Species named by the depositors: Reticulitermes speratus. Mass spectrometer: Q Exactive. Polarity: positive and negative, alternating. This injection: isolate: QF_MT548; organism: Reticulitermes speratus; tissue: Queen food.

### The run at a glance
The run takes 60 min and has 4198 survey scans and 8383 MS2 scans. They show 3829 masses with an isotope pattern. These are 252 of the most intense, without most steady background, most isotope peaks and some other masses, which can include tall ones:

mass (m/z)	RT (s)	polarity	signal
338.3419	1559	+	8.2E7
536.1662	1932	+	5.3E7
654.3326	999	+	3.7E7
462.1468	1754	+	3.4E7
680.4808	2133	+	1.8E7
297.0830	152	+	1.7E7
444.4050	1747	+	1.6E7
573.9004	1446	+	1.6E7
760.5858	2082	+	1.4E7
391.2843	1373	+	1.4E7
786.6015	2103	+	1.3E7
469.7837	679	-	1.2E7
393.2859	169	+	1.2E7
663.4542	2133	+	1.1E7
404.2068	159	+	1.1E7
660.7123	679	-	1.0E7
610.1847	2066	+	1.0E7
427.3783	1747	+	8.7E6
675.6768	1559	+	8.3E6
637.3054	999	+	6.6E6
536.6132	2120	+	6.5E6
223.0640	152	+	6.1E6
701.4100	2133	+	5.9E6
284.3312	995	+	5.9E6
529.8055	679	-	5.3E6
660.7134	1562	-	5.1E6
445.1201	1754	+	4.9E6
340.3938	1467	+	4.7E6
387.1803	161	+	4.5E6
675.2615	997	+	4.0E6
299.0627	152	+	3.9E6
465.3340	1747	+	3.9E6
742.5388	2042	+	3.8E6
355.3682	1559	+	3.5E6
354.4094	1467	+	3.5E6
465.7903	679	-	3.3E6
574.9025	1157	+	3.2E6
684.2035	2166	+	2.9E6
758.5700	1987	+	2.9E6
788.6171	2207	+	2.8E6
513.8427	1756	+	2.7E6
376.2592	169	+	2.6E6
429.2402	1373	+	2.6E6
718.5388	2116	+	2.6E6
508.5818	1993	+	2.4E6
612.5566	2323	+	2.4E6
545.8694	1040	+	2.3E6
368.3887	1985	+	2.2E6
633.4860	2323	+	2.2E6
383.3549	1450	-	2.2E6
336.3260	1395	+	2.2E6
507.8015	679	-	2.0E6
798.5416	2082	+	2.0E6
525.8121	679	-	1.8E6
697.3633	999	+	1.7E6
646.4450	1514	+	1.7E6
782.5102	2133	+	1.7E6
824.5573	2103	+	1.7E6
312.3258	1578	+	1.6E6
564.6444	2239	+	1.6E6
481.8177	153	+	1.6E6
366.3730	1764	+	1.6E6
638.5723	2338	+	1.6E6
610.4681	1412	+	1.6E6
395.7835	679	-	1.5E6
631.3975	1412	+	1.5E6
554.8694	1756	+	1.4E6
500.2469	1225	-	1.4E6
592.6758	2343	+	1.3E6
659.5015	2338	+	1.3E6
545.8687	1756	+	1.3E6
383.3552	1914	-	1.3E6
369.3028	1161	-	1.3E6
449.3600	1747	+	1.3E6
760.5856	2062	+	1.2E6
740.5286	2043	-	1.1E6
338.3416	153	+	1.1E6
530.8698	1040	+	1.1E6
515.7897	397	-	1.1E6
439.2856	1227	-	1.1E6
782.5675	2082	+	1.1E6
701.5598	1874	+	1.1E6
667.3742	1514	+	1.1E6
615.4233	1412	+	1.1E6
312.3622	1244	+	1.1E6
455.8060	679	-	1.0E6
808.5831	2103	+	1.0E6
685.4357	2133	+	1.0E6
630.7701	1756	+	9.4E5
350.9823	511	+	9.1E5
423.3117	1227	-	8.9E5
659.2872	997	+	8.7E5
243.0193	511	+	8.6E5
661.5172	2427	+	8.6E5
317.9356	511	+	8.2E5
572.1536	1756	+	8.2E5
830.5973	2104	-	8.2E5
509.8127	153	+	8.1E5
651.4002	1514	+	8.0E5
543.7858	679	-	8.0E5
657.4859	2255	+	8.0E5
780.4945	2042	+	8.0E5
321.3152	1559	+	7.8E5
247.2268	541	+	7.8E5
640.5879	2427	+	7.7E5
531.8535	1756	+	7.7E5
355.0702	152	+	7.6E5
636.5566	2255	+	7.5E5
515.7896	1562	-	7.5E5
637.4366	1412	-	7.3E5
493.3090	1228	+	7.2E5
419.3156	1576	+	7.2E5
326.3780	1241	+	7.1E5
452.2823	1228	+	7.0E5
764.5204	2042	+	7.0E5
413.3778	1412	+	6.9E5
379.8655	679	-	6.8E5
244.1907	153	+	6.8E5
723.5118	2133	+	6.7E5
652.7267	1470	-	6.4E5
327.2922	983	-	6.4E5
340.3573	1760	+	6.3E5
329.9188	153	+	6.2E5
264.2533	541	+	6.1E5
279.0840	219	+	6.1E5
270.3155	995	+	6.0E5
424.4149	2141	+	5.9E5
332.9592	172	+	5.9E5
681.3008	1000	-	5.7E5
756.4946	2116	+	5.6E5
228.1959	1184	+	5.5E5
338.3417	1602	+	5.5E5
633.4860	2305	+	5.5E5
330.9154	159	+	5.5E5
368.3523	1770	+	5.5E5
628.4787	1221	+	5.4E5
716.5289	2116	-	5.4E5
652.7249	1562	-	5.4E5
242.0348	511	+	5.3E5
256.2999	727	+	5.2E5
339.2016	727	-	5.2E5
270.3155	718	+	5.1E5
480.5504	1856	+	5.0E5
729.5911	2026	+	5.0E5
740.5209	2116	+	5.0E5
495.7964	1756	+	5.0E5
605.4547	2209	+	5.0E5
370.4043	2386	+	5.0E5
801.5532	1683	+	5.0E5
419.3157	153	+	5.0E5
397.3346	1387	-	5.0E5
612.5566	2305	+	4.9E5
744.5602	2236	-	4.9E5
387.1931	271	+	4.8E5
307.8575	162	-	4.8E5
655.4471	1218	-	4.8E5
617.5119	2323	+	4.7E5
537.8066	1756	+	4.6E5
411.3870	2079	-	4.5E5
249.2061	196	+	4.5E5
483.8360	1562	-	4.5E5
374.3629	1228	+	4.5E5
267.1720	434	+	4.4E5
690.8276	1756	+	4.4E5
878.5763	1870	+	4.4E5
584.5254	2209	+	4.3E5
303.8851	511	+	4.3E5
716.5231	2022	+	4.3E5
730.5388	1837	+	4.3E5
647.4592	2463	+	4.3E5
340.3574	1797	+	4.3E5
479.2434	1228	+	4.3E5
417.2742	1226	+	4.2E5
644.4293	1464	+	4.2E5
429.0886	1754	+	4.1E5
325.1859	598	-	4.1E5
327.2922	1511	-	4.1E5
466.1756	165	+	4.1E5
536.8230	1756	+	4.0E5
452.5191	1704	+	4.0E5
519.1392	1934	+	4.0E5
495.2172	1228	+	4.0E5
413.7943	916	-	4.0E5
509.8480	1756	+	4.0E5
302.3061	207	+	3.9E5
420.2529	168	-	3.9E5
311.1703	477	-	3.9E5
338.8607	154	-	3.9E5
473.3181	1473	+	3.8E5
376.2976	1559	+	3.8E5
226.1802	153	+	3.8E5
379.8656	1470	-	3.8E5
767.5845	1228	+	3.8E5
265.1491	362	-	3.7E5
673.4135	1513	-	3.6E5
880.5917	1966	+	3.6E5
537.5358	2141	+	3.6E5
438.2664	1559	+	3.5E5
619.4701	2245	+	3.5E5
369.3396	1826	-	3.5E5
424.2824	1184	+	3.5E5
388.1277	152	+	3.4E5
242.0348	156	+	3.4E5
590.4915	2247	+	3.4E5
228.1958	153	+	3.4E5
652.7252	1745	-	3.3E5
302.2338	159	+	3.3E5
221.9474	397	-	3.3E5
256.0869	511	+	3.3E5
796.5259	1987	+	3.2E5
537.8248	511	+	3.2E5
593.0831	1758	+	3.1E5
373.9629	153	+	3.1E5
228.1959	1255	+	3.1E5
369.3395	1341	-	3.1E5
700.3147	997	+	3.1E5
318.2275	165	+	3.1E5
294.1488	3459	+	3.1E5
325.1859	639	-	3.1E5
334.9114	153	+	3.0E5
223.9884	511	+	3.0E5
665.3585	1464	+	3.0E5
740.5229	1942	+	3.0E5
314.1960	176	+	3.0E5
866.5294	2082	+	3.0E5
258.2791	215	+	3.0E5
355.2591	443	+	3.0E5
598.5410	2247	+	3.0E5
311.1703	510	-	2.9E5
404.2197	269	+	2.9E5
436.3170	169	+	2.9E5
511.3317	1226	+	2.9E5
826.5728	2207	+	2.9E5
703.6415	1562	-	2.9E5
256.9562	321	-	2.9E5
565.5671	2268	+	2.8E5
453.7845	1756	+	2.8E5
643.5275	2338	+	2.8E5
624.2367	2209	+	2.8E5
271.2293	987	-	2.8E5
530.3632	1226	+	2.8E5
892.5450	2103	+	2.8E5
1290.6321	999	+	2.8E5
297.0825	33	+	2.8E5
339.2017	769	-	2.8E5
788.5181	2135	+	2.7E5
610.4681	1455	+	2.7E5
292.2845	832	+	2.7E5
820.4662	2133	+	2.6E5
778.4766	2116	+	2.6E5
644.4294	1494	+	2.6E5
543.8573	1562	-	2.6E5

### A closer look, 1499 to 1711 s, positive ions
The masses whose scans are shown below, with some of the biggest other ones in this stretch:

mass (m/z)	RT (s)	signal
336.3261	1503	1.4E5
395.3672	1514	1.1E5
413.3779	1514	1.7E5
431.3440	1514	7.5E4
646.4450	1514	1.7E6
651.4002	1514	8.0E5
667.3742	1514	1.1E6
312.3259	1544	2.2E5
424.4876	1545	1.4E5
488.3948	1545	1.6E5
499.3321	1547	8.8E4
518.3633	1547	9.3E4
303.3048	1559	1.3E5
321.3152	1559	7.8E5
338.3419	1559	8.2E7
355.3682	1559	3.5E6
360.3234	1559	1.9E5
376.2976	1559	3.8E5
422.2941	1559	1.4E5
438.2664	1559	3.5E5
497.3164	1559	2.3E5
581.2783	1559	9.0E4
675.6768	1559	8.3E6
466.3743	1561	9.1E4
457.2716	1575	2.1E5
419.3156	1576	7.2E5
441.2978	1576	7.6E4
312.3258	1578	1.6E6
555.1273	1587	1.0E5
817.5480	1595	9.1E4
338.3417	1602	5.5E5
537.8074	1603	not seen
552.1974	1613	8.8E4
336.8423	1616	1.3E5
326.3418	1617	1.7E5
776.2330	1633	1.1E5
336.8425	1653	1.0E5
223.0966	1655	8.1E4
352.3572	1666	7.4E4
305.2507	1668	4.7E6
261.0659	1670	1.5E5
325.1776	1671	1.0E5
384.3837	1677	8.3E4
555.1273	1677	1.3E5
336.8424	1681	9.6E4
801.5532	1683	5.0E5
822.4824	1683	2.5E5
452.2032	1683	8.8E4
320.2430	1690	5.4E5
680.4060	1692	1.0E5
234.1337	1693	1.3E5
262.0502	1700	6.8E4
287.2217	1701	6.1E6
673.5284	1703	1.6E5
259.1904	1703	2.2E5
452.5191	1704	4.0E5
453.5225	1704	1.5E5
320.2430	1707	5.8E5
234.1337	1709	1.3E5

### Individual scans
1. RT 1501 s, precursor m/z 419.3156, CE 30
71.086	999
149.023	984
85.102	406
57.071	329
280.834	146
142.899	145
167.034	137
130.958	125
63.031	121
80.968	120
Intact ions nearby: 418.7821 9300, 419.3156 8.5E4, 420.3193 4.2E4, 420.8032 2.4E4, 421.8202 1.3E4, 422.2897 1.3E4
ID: Ion C26H43O4+, likely [M+H]+ of C26H42O4; structure open. Likely class: Benzene and substituted derivatives.
Peak formulas, by exact mass: m/z 167.034 C8H7O4+; m/z 149.023 C8H5O3+; m/z 85.102 C6H13+; m/z 71.086 C5H11+; m/z 57.071 C4H9+

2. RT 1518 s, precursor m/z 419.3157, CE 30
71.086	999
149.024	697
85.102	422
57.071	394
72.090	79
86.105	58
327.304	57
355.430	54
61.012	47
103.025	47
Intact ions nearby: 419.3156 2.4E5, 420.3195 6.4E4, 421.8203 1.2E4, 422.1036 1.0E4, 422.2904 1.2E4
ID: Ion C26H43O4+, likely [M+H]+ of C26H42O4; structure open. Likely class: Benzene and substituted derivatives.
Peak formulas, by exact mass: m/z 149.024 C8H5O3+; m/z 85.102 C6H13+; m/z 71.086 C5H11+; m/z 57.071 C4H9+

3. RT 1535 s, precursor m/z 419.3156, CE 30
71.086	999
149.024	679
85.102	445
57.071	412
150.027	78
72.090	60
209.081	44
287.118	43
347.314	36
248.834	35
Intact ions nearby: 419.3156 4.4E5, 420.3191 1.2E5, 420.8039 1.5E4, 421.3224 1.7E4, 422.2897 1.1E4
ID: Ion C26H43O4+, likely [M+H]+ of C26H42O4; structure open. Likely class: Benzene and substituted derivatives.
Peak formulas, by exact mass: m/z 209.081 C11H13O4+; m/z 149.024 C8H5O3+; m/z 85.102 C6H13+; m/z 71.086 C5H11+; m/z 57.071 C4H9+

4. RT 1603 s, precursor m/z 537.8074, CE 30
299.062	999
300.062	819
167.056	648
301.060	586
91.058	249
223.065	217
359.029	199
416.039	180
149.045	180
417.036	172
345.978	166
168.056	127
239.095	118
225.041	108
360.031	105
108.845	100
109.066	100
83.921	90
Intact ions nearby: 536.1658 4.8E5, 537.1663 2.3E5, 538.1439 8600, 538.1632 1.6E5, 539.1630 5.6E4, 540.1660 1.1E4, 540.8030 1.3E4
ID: Reads as siloxane background ion.

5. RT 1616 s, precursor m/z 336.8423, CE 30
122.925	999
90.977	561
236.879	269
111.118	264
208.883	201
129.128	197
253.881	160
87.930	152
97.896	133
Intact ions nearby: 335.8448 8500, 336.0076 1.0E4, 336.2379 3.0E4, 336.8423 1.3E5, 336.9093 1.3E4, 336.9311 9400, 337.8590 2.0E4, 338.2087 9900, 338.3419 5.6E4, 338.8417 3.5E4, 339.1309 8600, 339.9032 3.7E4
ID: Reads as inorganic or metal-containing ion.

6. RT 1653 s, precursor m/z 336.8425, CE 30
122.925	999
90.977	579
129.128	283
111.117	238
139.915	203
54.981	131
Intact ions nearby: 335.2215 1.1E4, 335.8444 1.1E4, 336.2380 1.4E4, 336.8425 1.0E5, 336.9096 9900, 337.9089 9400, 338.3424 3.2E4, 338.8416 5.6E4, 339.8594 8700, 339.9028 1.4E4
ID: Reads as inorganic or metal-containing ion.

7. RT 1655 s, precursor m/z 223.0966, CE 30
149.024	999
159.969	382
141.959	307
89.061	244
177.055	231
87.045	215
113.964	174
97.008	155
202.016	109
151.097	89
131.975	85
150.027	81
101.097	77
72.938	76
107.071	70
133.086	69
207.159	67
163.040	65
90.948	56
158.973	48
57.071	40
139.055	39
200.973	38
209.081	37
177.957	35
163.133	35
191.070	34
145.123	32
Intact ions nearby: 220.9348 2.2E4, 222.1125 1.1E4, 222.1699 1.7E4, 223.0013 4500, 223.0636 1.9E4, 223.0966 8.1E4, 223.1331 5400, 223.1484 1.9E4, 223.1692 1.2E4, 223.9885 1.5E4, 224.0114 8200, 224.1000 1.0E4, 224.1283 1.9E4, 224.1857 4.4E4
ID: Likely Diethyl phthalate, CCOC(=O)c1ccccc1C(=O)OCC or a close isomer (C12H14O4, [M+H]+).
Candidates for C12H14O4 [M+H]+, with the chance of each: Diethyl phthalate, CCOC(=O)c1ccccc1C(=O)OCC, p=0.43; something else, p=0.57
Peak formulas, by exact mass: m/z 177.055 C10H9O3+; m/z 163.040 C9H7O3+; m/z 149.024 C8H5O3+; m/z 107.071 C4H11O3+; m/z 89.061 C4H9O2+; m/z 87.045 C4H7O2+

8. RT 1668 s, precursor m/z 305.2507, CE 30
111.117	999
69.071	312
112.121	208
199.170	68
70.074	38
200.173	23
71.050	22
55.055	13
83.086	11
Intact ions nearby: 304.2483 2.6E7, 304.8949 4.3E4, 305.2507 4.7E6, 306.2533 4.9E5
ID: Tentatively 2,2,4-Trimethyl-1,3-pentadienol diisobutyrate, CC(C)C(=O)OCC(C)(C)C(OC(=O)C(C)C)C(C)C (C16H30O4, [M+NH4]+). What was isolated is the M+1 isotope of that ion.

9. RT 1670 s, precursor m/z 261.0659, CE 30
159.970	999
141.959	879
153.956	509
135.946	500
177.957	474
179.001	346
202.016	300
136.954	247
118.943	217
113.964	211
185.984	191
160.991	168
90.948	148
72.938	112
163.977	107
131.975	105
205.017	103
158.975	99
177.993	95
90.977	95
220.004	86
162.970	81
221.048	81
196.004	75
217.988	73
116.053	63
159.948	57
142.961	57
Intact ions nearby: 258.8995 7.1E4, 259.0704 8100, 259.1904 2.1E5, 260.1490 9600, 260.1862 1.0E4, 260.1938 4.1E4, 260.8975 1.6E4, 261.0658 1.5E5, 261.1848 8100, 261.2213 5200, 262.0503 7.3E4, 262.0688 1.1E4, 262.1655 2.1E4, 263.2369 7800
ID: Reads as iron adduct ion (FeC9H19NO4+).

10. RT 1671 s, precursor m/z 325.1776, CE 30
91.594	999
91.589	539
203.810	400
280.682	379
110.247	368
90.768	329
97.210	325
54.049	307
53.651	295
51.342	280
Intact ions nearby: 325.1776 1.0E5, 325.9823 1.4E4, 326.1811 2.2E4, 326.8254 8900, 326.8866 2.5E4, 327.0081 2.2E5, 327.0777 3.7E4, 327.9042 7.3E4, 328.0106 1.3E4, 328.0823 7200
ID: Ion formula C16H30KO4+; adduct and structure open. This ion alone may not settle the call. Some main peaks are unassigned, so the spectrum may be mixed.

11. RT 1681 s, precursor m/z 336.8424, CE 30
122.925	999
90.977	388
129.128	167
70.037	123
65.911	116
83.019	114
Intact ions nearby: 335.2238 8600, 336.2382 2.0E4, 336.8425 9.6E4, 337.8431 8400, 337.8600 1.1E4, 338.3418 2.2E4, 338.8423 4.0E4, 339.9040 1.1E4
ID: Reads as inorganic or metal-containing ion.

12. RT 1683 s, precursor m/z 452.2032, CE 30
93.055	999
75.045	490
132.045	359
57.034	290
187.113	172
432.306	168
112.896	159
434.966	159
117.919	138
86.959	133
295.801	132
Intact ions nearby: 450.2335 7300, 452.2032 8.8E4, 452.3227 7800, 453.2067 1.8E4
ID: Ion C21H30N3O8+, likely [M+NH4]+ of C21H26N2O8; structure open. Likely class: Benzene and substituted derivatives. This scan alone may not settle the call.
Candidates for C21H26N2O8 [M+NH4]+, with the chance of each: O=C(Nc1ccc(Cc2ccc(NC(=O)OCC(O)CO)cc2)cc1)OCC(O)CO (in silico), p=0.17; O=C(Nc1ccc(Cc2ccc(NC(=O)OC(CO)CO)cc2)cc1)OC(CO)CO, p=0.05; something else, p=0.78
Peak formulas, by exact mass: m/z 187.113 C13H15O+; m/z 132.045 C8H6NO+; m/z 93.055 C3H9O3+; m/z 75.045 C3H7O2+; m/z 57.034 C3H5O+

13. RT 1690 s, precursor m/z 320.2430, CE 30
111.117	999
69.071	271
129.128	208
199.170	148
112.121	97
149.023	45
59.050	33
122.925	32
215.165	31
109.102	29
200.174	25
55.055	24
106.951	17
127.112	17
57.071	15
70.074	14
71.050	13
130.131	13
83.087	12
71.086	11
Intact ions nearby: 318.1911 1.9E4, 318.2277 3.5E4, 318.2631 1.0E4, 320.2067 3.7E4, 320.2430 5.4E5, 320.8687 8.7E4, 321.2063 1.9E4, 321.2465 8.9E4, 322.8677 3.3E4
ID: Ion C16H34NO5+, likely [M+NH4]+ of C16H30O5; structure open.
Peak formulas, by exact mass: m/z 199.170 C12H23O2+; m/z 129.128 C8H17O+; m/z 111.117 C8H15+; m/z 69.071 C5H9+

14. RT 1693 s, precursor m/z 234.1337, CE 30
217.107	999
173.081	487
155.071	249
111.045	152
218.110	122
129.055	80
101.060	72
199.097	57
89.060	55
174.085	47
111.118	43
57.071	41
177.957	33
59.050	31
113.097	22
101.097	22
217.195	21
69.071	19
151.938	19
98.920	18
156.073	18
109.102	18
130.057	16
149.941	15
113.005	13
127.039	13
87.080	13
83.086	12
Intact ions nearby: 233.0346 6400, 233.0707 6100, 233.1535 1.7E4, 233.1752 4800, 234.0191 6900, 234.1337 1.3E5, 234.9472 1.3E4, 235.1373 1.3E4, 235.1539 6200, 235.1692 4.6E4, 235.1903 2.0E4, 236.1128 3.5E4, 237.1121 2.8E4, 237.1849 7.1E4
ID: Ion formula C10H20NO5+; adduct and structure open.
Peak formulas, by exact mass: m/z 217.107 C10H17O5+; m/z 199.097 C10H15O4+; m/z 173.081 C8H13O4+; m/z 155.071 C8H11O3+; m/z 129.055 C6H9O3+; m/z 111.118 C8H15+; m/z 111.045 C6H7O2+; m/z 101.060 C5H9O2+; m/z 89.060 C4H9O2+; m/z 57.071 C4H9+

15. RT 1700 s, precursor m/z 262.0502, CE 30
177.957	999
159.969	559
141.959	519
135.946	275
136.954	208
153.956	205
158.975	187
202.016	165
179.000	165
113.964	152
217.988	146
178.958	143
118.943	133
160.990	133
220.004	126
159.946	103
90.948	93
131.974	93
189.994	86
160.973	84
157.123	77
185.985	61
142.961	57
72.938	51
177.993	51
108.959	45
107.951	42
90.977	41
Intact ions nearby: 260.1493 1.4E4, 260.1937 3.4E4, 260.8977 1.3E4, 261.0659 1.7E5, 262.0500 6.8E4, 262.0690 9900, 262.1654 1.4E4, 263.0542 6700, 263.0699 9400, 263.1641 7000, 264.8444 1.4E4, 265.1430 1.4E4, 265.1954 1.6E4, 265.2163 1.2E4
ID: Reads as inorganic or metal-containing ion.

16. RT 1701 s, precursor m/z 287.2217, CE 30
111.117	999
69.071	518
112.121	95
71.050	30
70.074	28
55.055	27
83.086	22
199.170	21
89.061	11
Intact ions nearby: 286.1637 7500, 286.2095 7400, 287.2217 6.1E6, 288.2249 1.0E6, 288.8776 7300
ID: Level 2: 2,2,4-Trimethyl-1,3-pentadienol diisobutyrate | C16H30O4 | [M+H]+ | C(C)(C)C(=O)OCC(C)(C)C(OC(=O)C(C)C)C(C)C A positional isomer or stereoisomer could give the same spectrum. Class: Organic acids and derivatives > Carboxylic acids and derivatives.
Peak formulas, by exact mass: m/z 111.117 C8H15+; m/z 71.050 C4H7O+ from *C(=O)C(C)C; m/z 69.071 C5H9+; m/z 55.055 C4H7+

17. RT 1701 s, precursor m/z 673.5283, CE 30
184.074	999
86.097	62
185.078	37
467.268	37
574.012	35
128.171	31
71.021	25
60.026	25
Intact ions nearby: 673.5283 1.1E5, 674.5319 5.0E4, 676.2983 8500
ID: sphingomyelin; SM 32:2;O2; C37H73N2O6P; [M+H]+.
Peak formulas, by exact mass: m/z 184.074 C5H15NO4P+; m/z 86.097 C5H12N+

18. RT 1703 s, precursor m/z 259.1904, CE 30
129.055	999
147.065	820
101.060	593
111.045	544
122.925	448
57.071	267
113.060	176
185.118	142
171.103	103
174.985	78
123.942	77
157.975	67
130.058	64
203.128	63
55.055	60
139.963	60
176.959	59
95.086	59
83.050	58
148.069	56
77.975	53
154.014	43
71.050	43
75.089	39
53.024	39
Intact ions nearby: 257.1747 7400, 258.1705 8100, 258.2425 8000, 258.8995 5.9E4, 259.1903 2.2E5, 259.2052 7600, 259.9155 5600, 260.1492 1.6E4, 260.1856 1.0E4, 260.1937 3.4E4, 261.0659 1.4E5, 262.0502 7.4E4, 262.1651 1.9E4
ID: Ion C14H27O4+, likely [M+H]+ of C14H26O4; structure open. Likely class: Fatty Acyls.
Candidates for C14H26O4 [M+H]+, with the chance of each: Diisobutyl adipate, CC(C)COC(=O)CCCCC(=O)OCC(C)C, p=0.49; dibutyladipate, CCCCOC(=O)CCCCC(=O)OCCCC, p=0.13; something else, p=0.38
Peak formulas, by exact mass: m/z 203.128 C10H19O4+; m/z 185.118 C10H17O3+; m/z 171.103 C9H15O3+; m/z 147.065 C6H11O4+; m/z 129.055 C6H9O3+; m/z 113.060 C6H9O2+; m/z 111.045 C6H7O2+; m/z 101.060 C5H9O2+; m/z 95.086 C7H11+; m/z 83.050 C5H7O+; m/z 71.050 C4H7O+; m/z 57.071 C4H9+; m/z 55.055 C4H7+

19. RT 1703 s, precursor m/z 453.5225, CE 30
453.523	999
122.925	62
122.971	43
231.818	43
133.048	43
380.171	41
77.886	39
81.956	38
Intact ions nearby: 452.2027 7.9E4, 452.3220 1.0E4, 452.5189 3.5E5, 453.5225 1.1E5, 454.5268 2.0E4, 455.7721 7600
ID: Reads as inorganic or metal-containing ion.

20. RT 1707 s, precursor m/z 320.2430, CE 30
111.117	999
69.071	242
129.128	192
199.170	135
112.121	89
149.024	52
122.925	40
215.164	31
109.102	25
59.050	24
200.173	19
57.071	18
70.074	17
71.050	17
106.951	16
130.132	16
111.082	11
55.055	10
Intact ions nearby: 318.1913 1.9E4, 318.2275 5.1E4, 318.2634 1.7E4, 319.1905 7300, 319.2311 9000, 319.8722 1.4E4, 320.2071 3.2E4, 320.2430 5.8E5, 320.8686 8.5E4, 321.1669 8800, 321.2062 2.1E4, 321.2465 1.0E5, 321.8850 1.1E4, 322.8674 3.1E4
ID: Ion C16H34NO5+, likely [M+NH4]+ of C16H30O5; structure open.
Peak formulas, by exact mass: m/z 199.170 C12H23O2+; m/z 129.128 C8H17O+; m/z 111.117 C8H15+; m/z 69.071 C5H9+

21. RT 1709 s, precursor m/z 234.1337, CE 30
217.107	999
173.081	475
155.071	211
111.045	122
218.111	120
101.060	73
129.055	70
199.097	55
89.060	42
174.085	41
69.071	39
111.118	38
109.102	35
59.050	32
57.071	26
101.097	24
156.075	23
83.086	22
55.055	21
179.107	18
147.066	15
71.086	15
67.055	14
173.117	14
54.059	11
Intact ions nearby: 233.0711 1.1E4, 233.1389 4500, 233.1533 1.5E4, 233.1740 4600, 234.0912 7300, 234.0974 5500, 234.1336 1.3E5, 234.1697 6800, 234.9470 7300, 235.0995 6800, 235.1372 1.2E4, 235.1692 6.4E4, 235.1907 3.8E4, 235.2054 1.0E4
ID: Ion formula C10H20NO5+; adduct and structure open.
Peak formulas, by exact mass: m/z 217.107 C10H17O5+; m/z 199.097 C10H15O4+; m/z 173.081 C8H13O4+; m/z 155.071 C8H11O3+; m/z 129.055 C6H9O3+; m/z 111.045 C6H7O2+; m/z 101.060 C5H9O2+; m/z 89.060 C4H9O2+

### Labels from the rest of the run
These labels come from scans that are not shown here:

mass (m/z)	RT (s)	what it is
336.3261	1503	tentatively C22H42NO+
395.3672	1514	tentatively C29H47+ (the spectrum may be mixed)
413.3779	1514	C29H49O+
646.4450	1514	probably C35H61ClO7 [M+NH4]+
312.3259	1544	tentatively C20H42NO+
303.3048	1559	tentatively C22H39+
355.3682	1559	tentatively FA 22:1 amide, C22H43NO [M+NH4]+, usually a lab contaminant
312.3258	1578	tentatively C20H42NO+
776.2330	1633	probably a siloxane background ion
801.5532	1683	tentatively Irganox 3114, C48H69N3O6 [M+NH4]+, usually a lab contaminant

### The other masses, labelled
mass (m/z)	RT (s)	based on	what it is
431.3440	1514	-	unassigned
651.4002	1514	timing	probably [M+Na]+ of the molecule that gives 646.4450 (C35H61ClO7)
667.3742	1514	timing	probably [M+K]+ of the molecule that gives 646.4450 (C35H61ClO7)
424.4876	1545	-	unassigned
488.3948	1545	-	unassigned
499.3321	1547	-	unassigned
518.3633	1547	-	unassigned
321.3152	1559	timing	probably [M+H-NH3]+ of the molecule that gives 355.3682 (tentatively FA 22:1 amide), usually a lab contaminant
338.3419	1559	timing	probably [M+H]+ of the molecule that gives 355.3682 (tentatively FA 22:1 amide), usually a lab contaminant
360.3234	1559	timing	probably [M+Na]+ of the molecule that gives 355.3682 (tentatively FA 22:1 amide), usually a lab contaminant
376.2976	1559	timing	probably [M+K]+ of the molecule that gives 355.3682 (tentatively FA 22:1 amide), usually a lab contaminant
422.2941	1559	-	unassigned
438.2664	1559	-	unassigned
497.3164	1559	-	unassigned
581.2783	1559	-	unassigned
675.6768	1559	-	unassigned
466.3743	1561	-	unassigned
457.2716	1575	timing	probably [M+K]+ of the molecule that gives 419.3156 (C26H42O4)
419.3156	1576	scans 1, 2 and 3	probably C26H42O4 [M+H]+
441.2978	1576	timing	probably [M+Na]+ of the molecule that gives 419.3156 (C26H42O4)
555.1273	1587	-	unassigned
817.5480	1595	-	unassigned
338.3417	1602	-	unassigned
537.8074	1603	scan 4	probably a siloxane background ion (not in the survey scan, so doubtful)
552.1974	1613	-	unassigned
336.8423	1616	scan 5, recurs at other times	probably an inorganic or metal-containing ion (perhaps background, or a peak's tail)
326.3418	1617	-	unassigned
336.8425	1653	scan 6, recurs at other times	probably an inorganic or metal-containing ion (perhaps background, or a peak's tail)
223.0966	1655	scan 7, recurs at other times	likely Diethyl phthalate or an isomer, C12H14O4 [M+H]+, usually a lab contaminant (perhaps background, or a peak's tail)
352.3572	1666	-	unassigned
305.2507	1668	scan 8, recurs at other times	perhaps an isotope peak of C16H34NO4+ (perhaps background, or a peak's tail)
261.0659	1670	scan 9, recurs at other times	probably an iron adduct ion (perhaps background, or a peak's tail)
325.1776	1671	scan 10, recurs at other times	probably C16H30KO4+ (the spectrum may be mixed) (perhaps background, or a peak's tail)
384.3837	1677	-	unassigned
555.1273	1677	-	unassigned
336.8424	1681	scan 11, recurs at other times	probably an inorganic or metal-containing ion (perhaps background, or a peak's tail)
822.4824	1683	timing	probably [M+K]+ of the molecule that gives 801.5532 (tentatively Irganox 3114), usually a lab contaminant
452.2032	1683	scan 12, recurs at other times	probably C21H26N2O8 [M+NH4]+ (perhaps background, or a peak's tail)
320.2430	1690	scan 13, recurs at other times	probably C16H30O5 [M+NH4]+ (perhaps background, or a peak's tail)
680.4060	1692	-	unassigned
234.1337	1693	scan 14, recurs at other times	C10H20NO5+ (perhaps background, or a peak's tail)
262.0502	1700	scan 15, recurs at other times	probably an inorganic or metal-containing ion (perhaps background, or a peak's tail)
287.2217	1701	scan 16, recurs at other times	putatively 2,2,4-Trimethyl-1,3-pentadienol diisobutyrate, C16H30O4 [M+H]+, usually a lab contaminant (perhaps background, or a peak's tail)
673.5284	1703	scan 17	SM 32:2;O2, C37H73N2O6P [M+H]+
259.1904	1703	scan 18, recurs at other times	probably C14H26O4 [M+H]+ (perhaps background, or a peak's tail)
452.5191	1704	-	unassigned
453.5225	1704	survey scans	probably an isotope peak of 452.5191
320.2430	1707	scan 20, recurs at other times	probably C16H30O5 [M+NH4]+ (perhaps background, or a peak's tail)
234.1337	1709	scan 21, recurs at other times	C10H20NO5+ (perhaps background, or a peak's tail)

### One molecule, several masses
- At 1514 s, 3 masses probably come from one molecule, C35H61ClO7: 646.4450 [M+NH4]+, 651.4002 [M+Na]+ and 667.3742 [M+K]+.
- At 1559 s, 5 masses probably come from one molecule, tentatively FA 22:1 amide (C22H43NO), usually a lab contaminant: 355.3682 [M+NH4]+, 338.3419 [M+H]+, 360.3234 [M+Na]+, 376.2976 [M+K]+ and 321.3152 [M+H-NH3]+.
- At 1576 s, 3 masses probably come from one molecule, C26H42O4: 419.3156 [M+H]+, 441.2978 [M+Na]+ and 457.2716 [M+K]+.
- At 1683 s, 2 masses probably come from one molecule, tentatively Irganox 3114 (C48H69N3O6), usually a lab contaminant: 801.5532 [M+NH4]+ and 822.4824 [M+K]+.